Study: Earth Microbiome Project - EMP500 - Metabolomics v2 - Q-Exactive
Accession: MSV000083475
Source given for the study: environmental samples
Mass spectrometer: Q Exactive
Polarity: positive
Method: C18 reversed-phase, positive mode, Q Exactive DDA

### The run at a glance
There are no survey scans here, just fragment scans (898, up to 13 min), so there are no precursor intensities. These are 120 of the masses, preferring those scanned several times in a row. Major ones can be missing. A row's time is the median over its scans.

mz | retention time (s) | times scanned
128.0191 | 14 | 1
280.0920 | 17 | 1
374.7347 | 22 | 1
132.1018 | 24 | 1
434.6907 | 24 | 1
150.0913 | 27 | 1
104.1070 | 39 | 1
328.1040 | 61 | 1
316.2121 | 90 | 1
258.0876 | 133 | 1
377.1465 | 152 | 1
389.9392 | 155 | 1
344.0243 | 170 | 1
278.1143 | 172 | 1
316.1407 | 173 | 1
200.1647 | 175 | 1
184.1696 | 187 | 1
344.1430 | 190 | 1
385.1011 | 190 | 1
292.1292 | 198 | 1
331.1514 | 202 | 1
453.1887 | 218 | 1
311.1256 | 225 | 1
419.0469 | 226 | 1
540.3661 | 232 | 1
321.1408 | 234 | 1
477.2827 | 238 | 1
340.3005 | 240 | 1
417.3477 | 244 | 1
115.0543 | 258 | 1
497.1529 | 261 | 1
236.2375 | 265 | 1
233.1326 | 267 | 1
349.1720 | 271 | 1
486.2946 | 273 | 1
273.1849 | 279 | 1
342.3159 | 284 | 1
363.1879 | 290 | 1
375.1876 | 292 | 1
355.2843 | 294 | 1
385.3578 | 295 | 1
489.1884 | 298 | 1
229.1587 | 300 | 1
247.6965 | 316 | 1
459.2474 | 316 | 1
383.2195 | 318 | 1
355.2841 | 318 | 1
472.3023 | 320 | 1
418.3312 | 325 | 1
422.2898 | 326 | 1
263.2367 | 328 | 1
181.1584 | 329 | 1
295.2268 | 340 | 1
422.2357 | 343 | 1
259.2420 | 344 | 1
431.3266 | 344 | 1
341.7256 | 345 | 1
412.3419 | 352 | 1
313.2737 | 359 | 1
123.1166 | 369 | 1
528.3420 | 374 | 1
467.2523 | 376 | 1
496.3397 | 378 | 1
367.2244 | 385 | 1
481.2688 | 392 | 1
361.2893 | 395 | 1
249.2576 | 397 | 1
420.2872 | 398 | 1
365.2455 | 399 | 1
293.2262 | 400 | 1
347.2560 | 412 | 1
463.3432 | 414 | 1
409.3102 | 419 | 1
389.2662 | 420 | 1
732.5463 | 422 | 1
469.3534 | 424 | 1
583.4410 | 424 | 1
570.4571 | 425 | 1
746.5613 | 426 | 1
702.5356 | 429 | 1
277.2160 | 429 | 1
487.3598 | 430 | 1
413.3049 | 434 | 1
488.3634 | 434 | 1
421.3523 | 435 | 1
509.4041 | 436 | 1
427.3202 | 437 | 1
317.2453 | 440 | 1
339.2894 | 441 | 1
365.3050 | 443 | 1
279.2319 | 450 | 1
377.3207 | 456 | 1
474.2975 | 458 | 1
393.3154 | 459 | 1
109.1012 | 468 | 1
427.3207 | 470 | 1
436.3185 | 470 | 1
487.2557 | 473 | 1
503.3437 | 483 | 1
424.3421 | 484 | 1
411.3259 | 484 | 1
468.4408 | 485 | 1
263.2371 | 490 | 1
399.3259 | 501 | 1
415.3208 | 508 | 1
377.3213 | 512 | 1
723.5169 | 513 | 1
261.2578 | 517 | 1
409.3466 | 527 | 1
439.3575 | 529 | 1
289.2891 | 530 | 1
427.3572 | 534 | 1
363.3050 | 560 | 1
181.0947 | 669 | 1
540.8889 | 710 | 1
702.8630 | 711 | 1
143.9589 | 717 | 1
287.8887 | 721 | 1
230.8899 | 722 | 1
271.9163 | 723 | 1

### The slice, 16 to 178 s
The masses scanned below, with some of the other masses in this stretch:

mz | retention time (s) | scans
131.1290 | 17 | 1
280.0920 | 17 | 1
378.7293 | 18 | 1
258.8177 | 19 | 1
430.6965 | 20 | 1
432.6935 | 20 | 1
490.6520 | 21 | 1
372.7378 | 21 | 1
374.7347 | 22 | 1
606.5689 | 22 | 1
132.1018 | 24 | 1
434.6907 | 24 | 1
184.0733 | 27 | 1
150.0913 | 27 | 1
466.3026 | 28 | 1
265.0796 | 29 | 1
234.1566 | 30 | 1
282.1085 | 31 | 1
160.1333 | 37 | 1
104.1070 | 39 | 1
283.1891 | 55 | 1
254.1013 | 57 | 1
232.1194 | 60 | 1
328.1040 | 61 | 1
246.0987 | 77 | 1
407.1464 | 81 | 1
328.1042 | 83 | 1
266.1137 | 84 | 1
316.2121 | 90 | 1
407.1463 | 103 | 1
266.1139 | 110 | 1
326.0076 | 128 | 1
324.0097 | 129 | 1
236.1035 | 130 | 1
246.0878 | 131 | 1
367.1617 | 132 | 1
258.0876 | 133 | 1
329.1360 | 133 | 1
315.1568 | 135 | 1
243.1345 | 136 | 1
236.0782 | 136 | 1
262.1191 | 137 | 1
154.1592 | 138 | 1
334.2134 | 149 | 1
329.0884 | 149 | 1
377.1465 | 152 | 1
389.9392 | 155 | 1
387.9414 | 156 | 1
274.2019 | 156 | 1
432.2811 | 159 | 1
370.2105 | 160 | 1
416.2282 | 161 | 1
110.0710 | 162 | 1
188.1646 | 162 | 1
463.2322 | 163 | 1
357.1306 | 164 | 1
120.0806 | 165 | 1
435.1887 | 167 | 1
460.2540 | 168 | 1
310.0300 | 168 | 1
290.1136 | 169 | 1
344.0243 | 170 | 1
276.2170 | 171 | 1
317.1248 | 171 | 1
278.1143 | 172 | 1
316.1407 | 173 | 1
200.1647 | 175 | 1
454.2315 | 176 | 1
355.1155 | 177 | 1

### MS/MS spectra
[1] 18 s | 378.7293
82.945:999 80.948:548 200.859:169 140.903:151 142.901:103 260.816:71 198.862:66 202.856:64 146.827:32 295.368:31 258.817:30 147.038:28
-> Likely inorganic or metal-containing ion.

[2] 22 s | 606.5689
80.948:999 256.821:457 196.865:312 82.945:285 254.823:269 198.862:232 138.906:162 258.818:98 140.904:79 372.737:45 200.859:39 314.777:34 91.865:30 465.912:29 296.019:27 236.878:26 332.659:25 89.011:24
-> Likely inorganic or metal-containing ion.

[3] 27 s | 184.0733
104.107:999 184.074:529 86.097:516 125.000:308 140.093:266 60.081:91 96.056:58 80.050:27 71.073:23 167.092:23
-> C5H15NO4P, seen as [M]+; assigned to Phosphocholine, C[N+](C)(C)CCOP(=O)([O-])O. This scan alone may not settle the call.
Peak formulas, by exact mass:
- m/z 60.081 C3H10N+ protonated trimethylamine
- m/z 86.097 C5H12N+ loss of H3PO4
- m/z 104.107 C5H14NO+ choline
- m/z 125.000 C2H6O4P+ loss of C3H9N
- m/z 184.074 precursor
Chance of each structure for C5H14NO4P [M]+:
- Phosphocholine, C[N+](C)(C)CCOP(=O)([O-])O 90%
- none of these 10%

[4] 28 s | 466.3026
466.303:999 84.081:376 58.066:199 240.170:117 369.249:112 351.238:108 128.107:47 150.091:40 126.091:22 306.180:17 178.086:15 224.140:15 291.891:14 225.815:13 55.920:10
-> By mass alone: 150.091 C9H12NO+, 128.107 C7H14NO+, 126.091 C7H12NO+, 84.081 C5H10N+, 58.066 C3H8N+. No confident formula. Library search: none.

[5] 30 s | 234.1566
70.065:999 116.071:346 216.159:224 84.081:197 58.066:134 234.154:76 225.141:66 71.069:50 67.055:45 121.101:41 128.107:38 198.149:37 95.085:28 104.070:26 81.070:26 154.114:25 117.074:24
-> By mass alone: 84.081 C5H10N+, 70.065 C4H8N+, 58.066 C3H8N+. No confident formula. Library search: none.

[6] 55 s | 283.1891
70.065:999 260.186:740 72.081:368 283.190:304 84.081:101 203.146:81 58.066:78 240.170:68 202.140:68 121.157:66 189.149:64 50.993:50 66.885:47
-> By mass alone: 84.081 C5H10N+, 72.081 C4H10N+, 70.065 C4H8N+, 58.066 C3H8N+. No confident formula. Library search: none.

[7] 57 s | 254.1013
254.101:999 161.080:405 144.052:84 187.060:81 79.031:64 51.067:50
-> Tentatively Nc1ncc(C=CCNC(=O)c2ccc[nH]2)[nH]1 (C11H13N5O, [M+Na]+). Class: Carboxylic acids and derivatives. Another ion of the same compound would help confirm this.
Peak formulas, by exact mass:
- m/z 144.052 C6H7N3Na+
- m/z 161.080 C6H10N4Na+ loss of C5H3NO
- m/z 187.060 C7H8N4NaO+ loss of C4H5N
- m/z 254.101 precursor

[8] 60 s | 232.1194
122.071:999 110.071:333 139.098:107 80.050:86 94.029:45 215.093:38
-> Comes out with scan 7, and together they fit one molecule, C11H13N5O, as [M+Na]+ there and [M+H]+ here. Tentatively Nc1ncc(C=CCNC(=O)c2ccc[nH]2)[nH]1 (C11H13N5O, [M+H]+).
Peak formulas, by exact mass:
- m/z 80.050 C5H6N+
- m/z 94.029 C5H4NO+
- m/z 110.071 C5H8N3+
- m/z 122.071 C6H8N3+
- m/z 139.098 C6H11N4+ loss of C5H3NO
Chance of each structure for C11H13N5O [M+H]+:
- Nc1ncc(C=CCNC(=O)c2ccc[nH]2)[nH]1 57%
- none of these 43%

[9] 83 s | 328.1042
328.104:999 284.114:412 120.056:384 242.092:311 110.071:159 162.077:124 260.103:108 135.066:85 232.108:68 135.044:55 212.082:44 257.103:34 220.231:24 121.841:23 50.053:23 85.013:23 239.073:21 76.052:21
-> C15H14N5O4+; most likely C15H13N5O4 as [M+H]+. No structure assigned.
Peak formulas, by exact mass:
- m/z 110.071 C5H8N3+
- m/z 120.056 C6H6N3+
- m/z 135.044 C8H7O2+
- m/z 135.066 C6H7N4+
- m/z 212.082 C12H10N3O+
- m/z 232.108 C12H14N3O2+ loss of C3N2O2
- m/z 242.092 C13H12N3O2+ loss of C2H2N2O2
- m/z 257.103 C13H13N4O2+ loss of C2HNO2
- m/z 260.103 C13H14N3O3+ loss of C2N2O
- m/z 284.114 C14H14N5O2+ loss of CO2
- m/z 328.104 precursor

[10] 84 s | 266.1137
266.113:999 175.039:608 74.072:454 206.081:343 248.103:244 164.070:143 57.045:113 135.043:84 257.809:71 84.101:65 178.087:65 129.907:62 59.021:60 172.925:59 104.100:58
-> C12H16N3O4+; most likely C12H15N3O4 as [M+H]+. No structure assigned.
Peak formulas, by exact mass:
- m/z 57.045 C2H5N2+
- m/z 135.043 C8H7O2+
- m/z 164.070 C9H10NO2+
- m/z 175.039 C10H7O3+ loss of C2H9N3O
- m/z 178.087 C10H12NO2+ loss of C2H4N2O2
- m/z 206.081 C11H12NO3+ loss of CH4N2O
- m/z 248.103 C12H14N3O3+ loss of H2O
- m/z 266.113 precursor

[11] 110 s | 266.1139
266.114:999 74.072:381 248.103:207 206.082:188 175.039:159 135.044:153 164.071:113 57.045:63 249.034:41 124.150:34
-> C12H16N3O4+; most likely C12H15N3O4 as [M+H]+. No structure assigned.
Peak formulas, by exact mass:
- m/z 57.045 C2H5N2+
- m/z 135.044 C8H7O2+
- m/z 164.071 C9H10NO2+
- m/z 175.039 C10H7O3+ loss of C2H9N3O
- m/z 206.082 C11H12NO3+ loss of CH4N2O
- m/z 248.103 C12H14N3O3+ loss of H2O
- m/z 266.114 precursor

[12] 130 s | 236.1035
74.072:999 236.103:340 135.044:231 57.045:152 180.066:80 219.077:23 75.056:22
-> C11H14N3O3+ fits the precursor's mass; [M+H]+ of C11H13N3O3. Structure not assigned.
Peak formulas, by exact mass:
- m/z 57.045 C2H5N2+
- m/z 135.044 C8H7O2+
- m/z 180.066 C9H10NO3+ loss of C2H4N2
- m/z 236.103 precursor

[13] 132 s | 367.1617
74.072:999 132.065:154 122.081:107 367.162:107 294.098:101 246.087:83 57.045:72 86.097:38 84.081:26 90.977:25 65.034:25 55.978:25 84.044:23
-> By mass alone: 132.065 C5H10NO3+, 122.081 C4H12NO3+, 74.072 C2H8N3+, 57.045 C2H5N2+. Candidate ion formulas, none certain: C16H23N4O6+, score 0.23. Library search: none.

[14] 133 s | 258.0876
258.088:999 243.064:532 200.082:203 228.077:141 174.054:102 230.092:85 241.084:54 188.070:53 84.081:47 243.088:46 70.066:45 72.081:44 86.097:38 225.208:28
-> C13H12N3O3+; most likely C13H11N3O3 as [M+H]+. No structure assigned.
Peak formulas, by exact mass:
- m/z 174.054 C10H8NO2+ loss of C3H4N2O
- m/z 188.070 C11H10NO2+ loss of C2H2N2O
- m/z 200.082 C11H10N3O+ loss of C2H2O2
- m/z 228.077 C12H10N3O2+ loss of CH2O
- m/z 230.092 C12H12N3O2+ loss of CO
- m/z 241.084 C13H11N3O2+•
- m/z 243.064 C12H9N3O3+•
- m/z 258.088 precursor

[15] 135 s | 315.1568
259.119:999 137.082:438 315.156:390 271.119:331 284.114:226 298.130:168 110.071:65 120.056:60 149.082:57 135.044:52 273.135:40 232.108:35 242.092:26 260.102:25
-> C15H19N6O2+; most likely C15H18N6O2 as [M+H]+. No structure assigned.
Peak formulas, by exact mass:
- m/z 110.071 C5H8N3+
- m/z 120.056 C6H6N3+
- m/z 135.044 C8H7O2+
- m/z 137.082 C6H9N4+
- m/z 149.082 C7H9N4+
- m/z 259.119 C13H15N4O2+ loss of C2H4N2
- m/z 271.119 C14H15N4O2+ loss of CH4N2
- m/z 273.135 C14H17N4O2+ loss of CH2N2
- m/z 284.114 C14H14N5O2+ loss of CH5N
- m/z 298.130 C15H16N5O2+ loss of NH3
- m/z 315.156 precursor

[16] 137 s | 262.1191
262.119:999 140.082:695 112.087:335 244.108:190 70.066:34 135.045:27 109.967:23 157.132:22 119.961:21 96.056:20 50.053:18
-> Composition C13H16N3O3+; not identified further.
Peak formulas, by exact mass:
- m/z 70.066 C4H8N+
- m/z 112.087 C5H10N3+
- m/z 140.082 C6H10N3O+
- m/z 244.108 C13H14N3O2+ loss of H2O
- m/z 262.119 precursor

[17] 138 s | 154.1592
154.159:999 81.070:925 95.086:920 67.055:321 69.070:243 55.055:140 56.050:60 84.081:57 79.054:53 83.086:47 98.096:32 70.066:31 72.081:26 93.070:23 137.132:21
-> Composition C10H20N+; not identified further.
Peak formulas, by exact mass:
- m/z 55.055 C4H7+ loss of C6H13N
- m/z 56.050 C3H6N+ loss of C7H14
- m/z 67.055 C5H7+ loss of C5H13N
- m/z 69.070 C5H9+ loss of C5H11N
- m/z 79.054 C6H7+
- m/z 81.070 C6H9+ loss of C4H11N
- m/z 83.086 C6H11+ loss of C4H9N
- m/z 84.081 C5H10N+ loss of C5H10
- m/z 95.086 C7H11+ loss of C3H9N
- m/z 154.159 precursor

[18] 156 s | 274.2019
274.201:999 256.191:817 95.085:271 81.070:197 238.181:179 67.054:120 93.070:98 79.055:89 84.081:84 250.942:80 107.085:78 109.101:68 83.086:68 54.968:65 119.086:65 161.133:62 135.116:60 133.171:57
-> C14H28NO4+; most likely C14H27NO4 as [M+H]+. No structure assigned.
Peak formulas, by exact mass:
- m/z 67.054 C5H7+
- m/z 79.055 C6H7+
- m/z 81.070 C6H9+
- m/z 83.086 C6H11+
- m/z 84.081 C5H10N+
- m/z 93.070 C7H9+
- m/z 95.085 C7H11+
- m/z 107.085 C8H11+
- m/z 109.101 C8H13+
- m/z 119.086 C9H11+
- m/z 135.116 C10H15+
- m/z 161.133 C12H17+
- m/z 238.181 C14H24NO2+ loss of 2 H2O
- m/z 256.191 C14H26NO3+ loss of H2O
- m/z 274.201 precursor

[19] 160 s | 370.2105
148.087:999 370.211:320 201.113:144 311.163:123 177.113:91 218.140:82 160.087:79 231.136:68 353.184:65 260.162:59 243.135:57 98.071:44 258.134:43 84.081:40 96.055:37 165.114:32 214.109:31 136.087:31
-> C17H24N9O+; most likely C17H23N9O as [M+H]+. No structure assigned.
Peak formulas, by exact mass:
- m/z 84.081 C5H10N+
- m/z 98.071 C4H8N3+
- m/z 148.087 C8H10N3+
- m/z 160.087 C9H10N3+
- m/z 201.113 C11H13N4+
- m/z 218.140 C11H16N5+
- m/z 231.136 C11H15N6+
- m/z 243.135 C12H15N6+
- m/z 258.134 C13H16N5O+
- m/z 260.162 C12H18N7+
- m/z 353.184 C17H21N8O+ loss of NH3
- m/z 370.211 precursor

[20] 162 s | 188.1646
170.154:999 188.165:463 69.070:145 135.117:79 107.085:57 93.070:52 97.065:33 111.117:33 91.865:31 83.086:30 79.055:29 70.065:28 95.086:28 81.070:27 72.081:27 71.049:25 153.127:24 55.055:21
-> Composition C10H22NO2+; not identified further.
Peak formulas, by exact mass:
- m/z 69.070 C5H9+
- m/z 93.070 C7H9+
- m/z 107.085 C8H11+
- m/z 135.117 C10H15+ loss of 2 H2O + NH3
- m/z 170.154 C10H20NO+ loss of H2O
- m/z 188.165 precursor

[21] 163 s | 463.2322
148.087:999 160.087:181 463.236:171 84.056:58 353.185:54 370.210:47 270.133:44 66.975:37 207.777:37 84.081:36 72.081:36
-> Tentatively N=c1[nH]cc(C2C(CNC(=O)c3ccc[nH]3)C(CNC(=O)c3ccc[nH]3)C2c2c[nH]c(=N)[nH]2)[nH]1 (C22H26N10O2, [M+H]+).
Peak formulas, by exact mass:
- m/z 84.056 C3H6N3+
- m/z 148.087 C8H10N3+
- m/z 160.087 C9H10N3+
- m/z 370.210 C17H24N9O+ loss of C5H3NO
- m/z 463.236 precursor
Chance of each structure for C22H26N10O2 [M+H]+:
- N=c1[nH]cc(C2C(CNC(=O)c3ccc[nH]3)C(CNC(=O)c3ccc[nH]3)C2c2c[nH]c(=N)[nH]2)[nH]1 62%
- none of these 38%

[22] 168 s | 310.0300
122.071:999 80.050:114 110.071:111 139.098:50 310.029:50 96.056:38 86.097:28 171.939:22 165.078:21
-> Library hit: N-[3-(2-amino-1H-imidazol-5-yl)prop-2-enyl]-4-bromo-1H-pyrrole-2-carboxamide; C11H12BrN5O; [M+H]+; [nH]1cc(Br)cc1C(=O)NCC=Cc1c[nH]c(N)n1.
Peak formulas, by exact mass:
- m/z 80.050 C5H6N+
- m/z 96.056 C4H6N3+
- m/z 110.071 C5H8N3+ (piece *C=Cc1c[nH]c(N)n1)
- m/z 122.071 C6H8N3+ (piece *CC=Cc1c[nH]c(N)n1)
- m/z 139.098 C6H11N4+ (piece *NCC=Cc1c[nH]c(N)n1)
- m/z 165.078 C7H9N4O+ (piece *C(=O)NCC=Cc1c[nH]c(N)n1)
- m/z 171.939 C5H3BrNO+ (piece *C(=O)c1cc(Br)c[nH]1)
- m/z 310.029 precursor

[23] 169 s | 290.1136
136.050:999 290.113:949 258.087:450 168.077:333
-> C14H16N3O4+; most likely C14H15N3O4 as [M+H]+. No structure assigned.
Peak formulas, by exact mass:
- m/z 136.050 C6H6N3O+
- m/z 168.077 C7H10N3O2+
- m/z 258.087 C13H12N3O3+ loss of CH4O
- m/z 290.113 precursor

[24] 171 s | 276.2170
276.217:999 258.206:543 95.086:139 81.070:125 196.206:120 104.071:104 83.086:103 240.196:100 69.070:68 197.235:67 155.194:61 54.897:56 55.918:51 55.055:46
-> Composition C14H30NO4+; not identified further.
Peak formulas, by exact mass:
- m/z 55.055 C4H7+
- m/z 69.070 C5H9+
- m/z 81.070 C6H9+
- m/z 83.086 C6H11+
- m/z 95.086 C7H11+
- m/z 104.071 C4H10NO2+
- m/z 196.206 C13H26N+ loss of CH4O4
- m/z 240.196 C14H26NO2+ loss of 2 H2O
- m/z 258.206 C14H28NO3+ loss of H2O
- m/z 276.217 precursor
Chance of each structure for C14H29NO4 [M+H]+:
- 2-(hydroxymethyl)-6-(8-hydroxyoctyl)piperidine-3,5-diol, OCCCCCCCCC1NC(CO)C(O)CC1O 6%
- CCCCCCCCC(O)C1NC(CO)C(O)C1O 4%
- none of these 90%

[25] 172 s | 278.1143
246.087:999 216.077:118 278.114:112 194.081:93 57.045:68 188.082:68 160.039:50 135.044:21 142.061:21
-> C13H16N3O4+; most likely C13H15N3O4 as [M+H]+. No structure assigned.
Peak formulas, by exact mass:
- m/z 57.045 C2H5N2+
- m/z 160.039 C9H6NO2+
- m/z 188.082 C10H10N3O+ loss of C3H6O3
- m/z 194.081 C10H12NO3+ loss of C3H4N2O
- m/z 216.077 C11H10N3O2+ loss of C2H6O2
- m/z 246.087 C12H12N3O3+ loss of CH4O
- m/z 278.114 precursor

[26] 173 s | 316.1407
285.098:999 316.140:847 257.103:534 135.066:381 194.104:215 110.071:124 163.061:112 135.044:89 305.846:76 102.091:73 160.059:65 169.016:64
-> Composition C15H18N5O3+; not identified further.
Peak formulas, by exact mass:
- m/z 102.091 C5H12NO+
- m/z 110.071 C5H8N3+
- m/z 135.044 C8H7O2+
- m/z 135.066 C6H7N4+
- m/z 163.061 C7H7N4O+
- m/z 194.104 C8H12N5O+
- m/z 257.103 C13H13N4O2+ loss of C2H5NO
- m/z 285.098 C14H13N4O3+ loss of CH5N
- m/z 316.140 precursor

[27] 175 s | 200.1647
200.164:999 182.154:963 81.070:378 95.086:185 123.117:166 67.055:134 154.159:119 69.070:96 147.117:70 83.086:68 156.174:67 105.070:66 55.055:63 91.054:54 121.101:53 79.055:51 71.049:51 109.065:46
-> Level 3: related to the [M+H]+ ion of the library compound, CCCC(C)CC(CN)CC(=O)O, with +C (+12.0000 Da). That gives C11H21NO2 ([M+H]+). Treat the relationship as a lead only.
Peak formulas, by exact mass:
- m/z 55.055 C4H7+
- m/z 67.055 C5H7+
- m/z 69.070 C5H9+
- m/z 71.049 C4H7O+
- m/z 79.055 C6H7+
- m/z 81.070 C6H9+
- m/z 83.086 C6H11+
- m/z 91.054 C7H7+
- m/z 95.086 C7H11+
- m/z 105.070 C8H9+
- m/z 109.065 C7H9O+
- m/z 123.117 C9H15+ loss of C2H7NO2
- m/z 147.117 C11H15+ loss of 2 H2O + NH3
- m/z 182.154 C11H20NO+ loss of H2O
- m/z 200.164 precursor

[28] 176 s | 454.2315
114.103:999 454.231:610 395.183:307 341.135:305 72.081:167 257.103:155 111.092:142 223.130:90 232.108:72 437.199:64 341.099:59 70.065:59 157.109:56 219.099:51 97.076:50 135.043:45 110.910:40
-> By mass alone: 114.103 C5H12N3+, 111.092 C6H11N2+, 72.081 C4H10N+, 70.065 C4H8N+. Candidate ion formulas, none certain: C23H33N3NaO5+, score 0.15. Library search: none.

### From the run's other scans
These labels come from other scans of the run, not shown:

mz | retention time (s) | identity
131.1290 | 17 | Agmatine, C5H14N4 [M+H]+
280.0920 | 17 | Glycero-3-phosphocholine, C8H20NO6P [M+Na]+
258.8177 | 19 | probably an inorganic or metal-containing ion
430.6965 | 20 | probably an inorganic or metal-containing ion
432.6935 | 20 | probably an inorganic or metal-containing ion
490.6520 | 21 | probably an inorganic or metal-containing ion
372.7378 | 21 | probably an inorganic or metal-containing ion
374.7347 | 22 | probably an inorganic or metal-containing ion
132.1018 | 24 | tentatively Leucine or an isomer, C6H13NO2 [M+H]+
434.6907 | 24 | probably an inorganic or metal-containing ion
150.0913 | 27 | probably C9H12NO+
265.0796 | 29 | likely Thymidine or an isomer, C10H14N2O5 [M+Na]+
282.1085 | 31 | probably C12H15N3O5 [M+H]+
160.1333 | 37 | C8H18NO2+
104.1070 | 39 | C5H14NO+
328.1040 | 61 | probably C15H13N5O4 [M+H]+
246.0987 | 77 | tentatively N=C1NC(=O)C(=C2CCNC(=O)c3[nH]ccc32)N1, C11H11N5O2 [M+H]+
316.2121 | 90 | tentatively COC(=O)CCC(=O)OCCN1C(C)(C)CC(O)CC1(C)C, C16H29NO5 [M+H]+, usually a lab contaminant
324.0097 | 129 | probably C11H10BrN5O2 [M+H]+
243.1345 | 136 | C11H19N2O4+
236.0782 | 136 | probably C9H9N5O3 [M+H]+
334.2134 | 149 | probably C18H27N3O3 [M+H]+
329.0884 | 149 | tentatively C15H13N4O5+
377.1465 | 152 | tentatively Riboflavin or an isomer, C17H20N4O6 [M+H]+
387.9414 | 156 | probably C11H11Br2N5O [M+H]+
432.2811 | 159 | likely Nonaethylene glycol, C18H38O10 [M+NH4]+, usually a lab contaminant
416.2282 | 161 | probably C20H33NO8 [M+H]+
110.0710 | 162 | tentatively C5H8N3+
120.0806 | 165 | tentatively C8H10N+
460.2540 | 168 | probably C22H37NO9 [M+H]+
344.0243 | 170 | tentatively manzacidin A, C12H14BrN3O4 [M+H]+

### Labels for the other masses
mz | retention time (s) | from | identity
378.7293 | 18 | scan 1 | probably an inorganic or metal-containing ion
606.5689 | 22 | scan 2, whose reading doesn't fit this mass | unknown
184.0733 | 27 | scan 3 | likely Phosphocholine, C5H15NO4P [M]+
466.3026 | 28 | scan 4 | unknown
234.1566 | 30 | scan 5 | unknown
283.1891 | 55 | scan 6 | unknown
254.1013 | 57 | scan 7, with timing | probably [M+Na]+ of the molecule that gives 232.1194 (tentatively Nc1ncc(C=CCNC(=O)c2ccc[nH]2)[nH]1)
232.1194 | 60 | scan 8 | tentatively Nc1ncc(C=CCNC(=O)c2ccc[nH]2)[nH]1, C11H13N5O [M+H]+
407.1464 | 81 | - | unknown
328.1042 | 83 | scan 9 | probably C15H13N5O4 [M+H]+
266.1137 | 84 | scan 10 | probably C12H15N3O4 [M+H]+
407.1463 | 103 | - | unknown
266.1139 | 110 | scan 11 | probably C12H15N3O4 [M+H]+
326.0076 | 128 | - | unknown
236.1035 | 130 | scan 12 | probably C11H13N3O3 [M+H]+
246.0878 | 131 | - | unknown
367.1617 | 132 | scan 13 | unknown
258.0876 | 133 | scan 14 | probably C13H11N3O3 [M+H]+
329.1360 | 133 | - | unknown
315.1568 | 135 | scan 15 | probably C15H18N6O2 [M+H]+
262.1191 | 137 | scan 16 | C13H16N3O3+
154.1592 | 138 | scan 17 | C10H20N+
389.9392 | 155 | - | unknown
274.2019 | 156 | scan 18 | probably C14H27NO4 [M+H]+
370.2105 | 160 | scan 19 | probably C17H23N9O [M+H]+
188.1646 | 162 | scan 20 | C10H22NO2+
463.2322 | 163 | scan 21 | tentatively N=c1[nH]cc(C2C(CNC(=O)c3ccc[nH]3)C(CNC(=O)c3ccc[nH]3)C2c2c[nH]c(=N)[nH]2)[nH]1, C22H26N10O2 [M+H]+
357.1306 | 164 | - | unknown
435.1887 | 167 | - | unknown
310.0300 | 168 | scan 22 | putatively N-[3-(2-amino-1H-imidazol-5-yl)prop-2-enyl]-4-bromo-1H-pyrrole-2-carboxamide, C11H12BrN5O [M+H]+
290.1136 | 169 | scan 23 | probably C14H15N3O4 [M+H]+
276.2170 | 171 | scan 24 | C14H30NO4+
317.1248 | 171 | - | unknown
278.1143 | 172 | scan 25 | probably C13H15N3O4 [M+H]+
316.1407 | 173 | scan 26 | C15H18N5O3+
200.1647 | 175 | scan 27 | probably C11H21NO2 [M+H]+
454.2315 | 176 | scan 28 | unknown
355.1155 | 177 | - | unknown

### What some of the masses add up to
- At 60 s, 2 masses probably come from one molecule, tentatively Nc1ncc(C=CCNC(=O)c2ccc[nH]2)[nH]1 (C11H13N5O): 232.1194 [M+H]+ and 254.1013 [M+Na]+.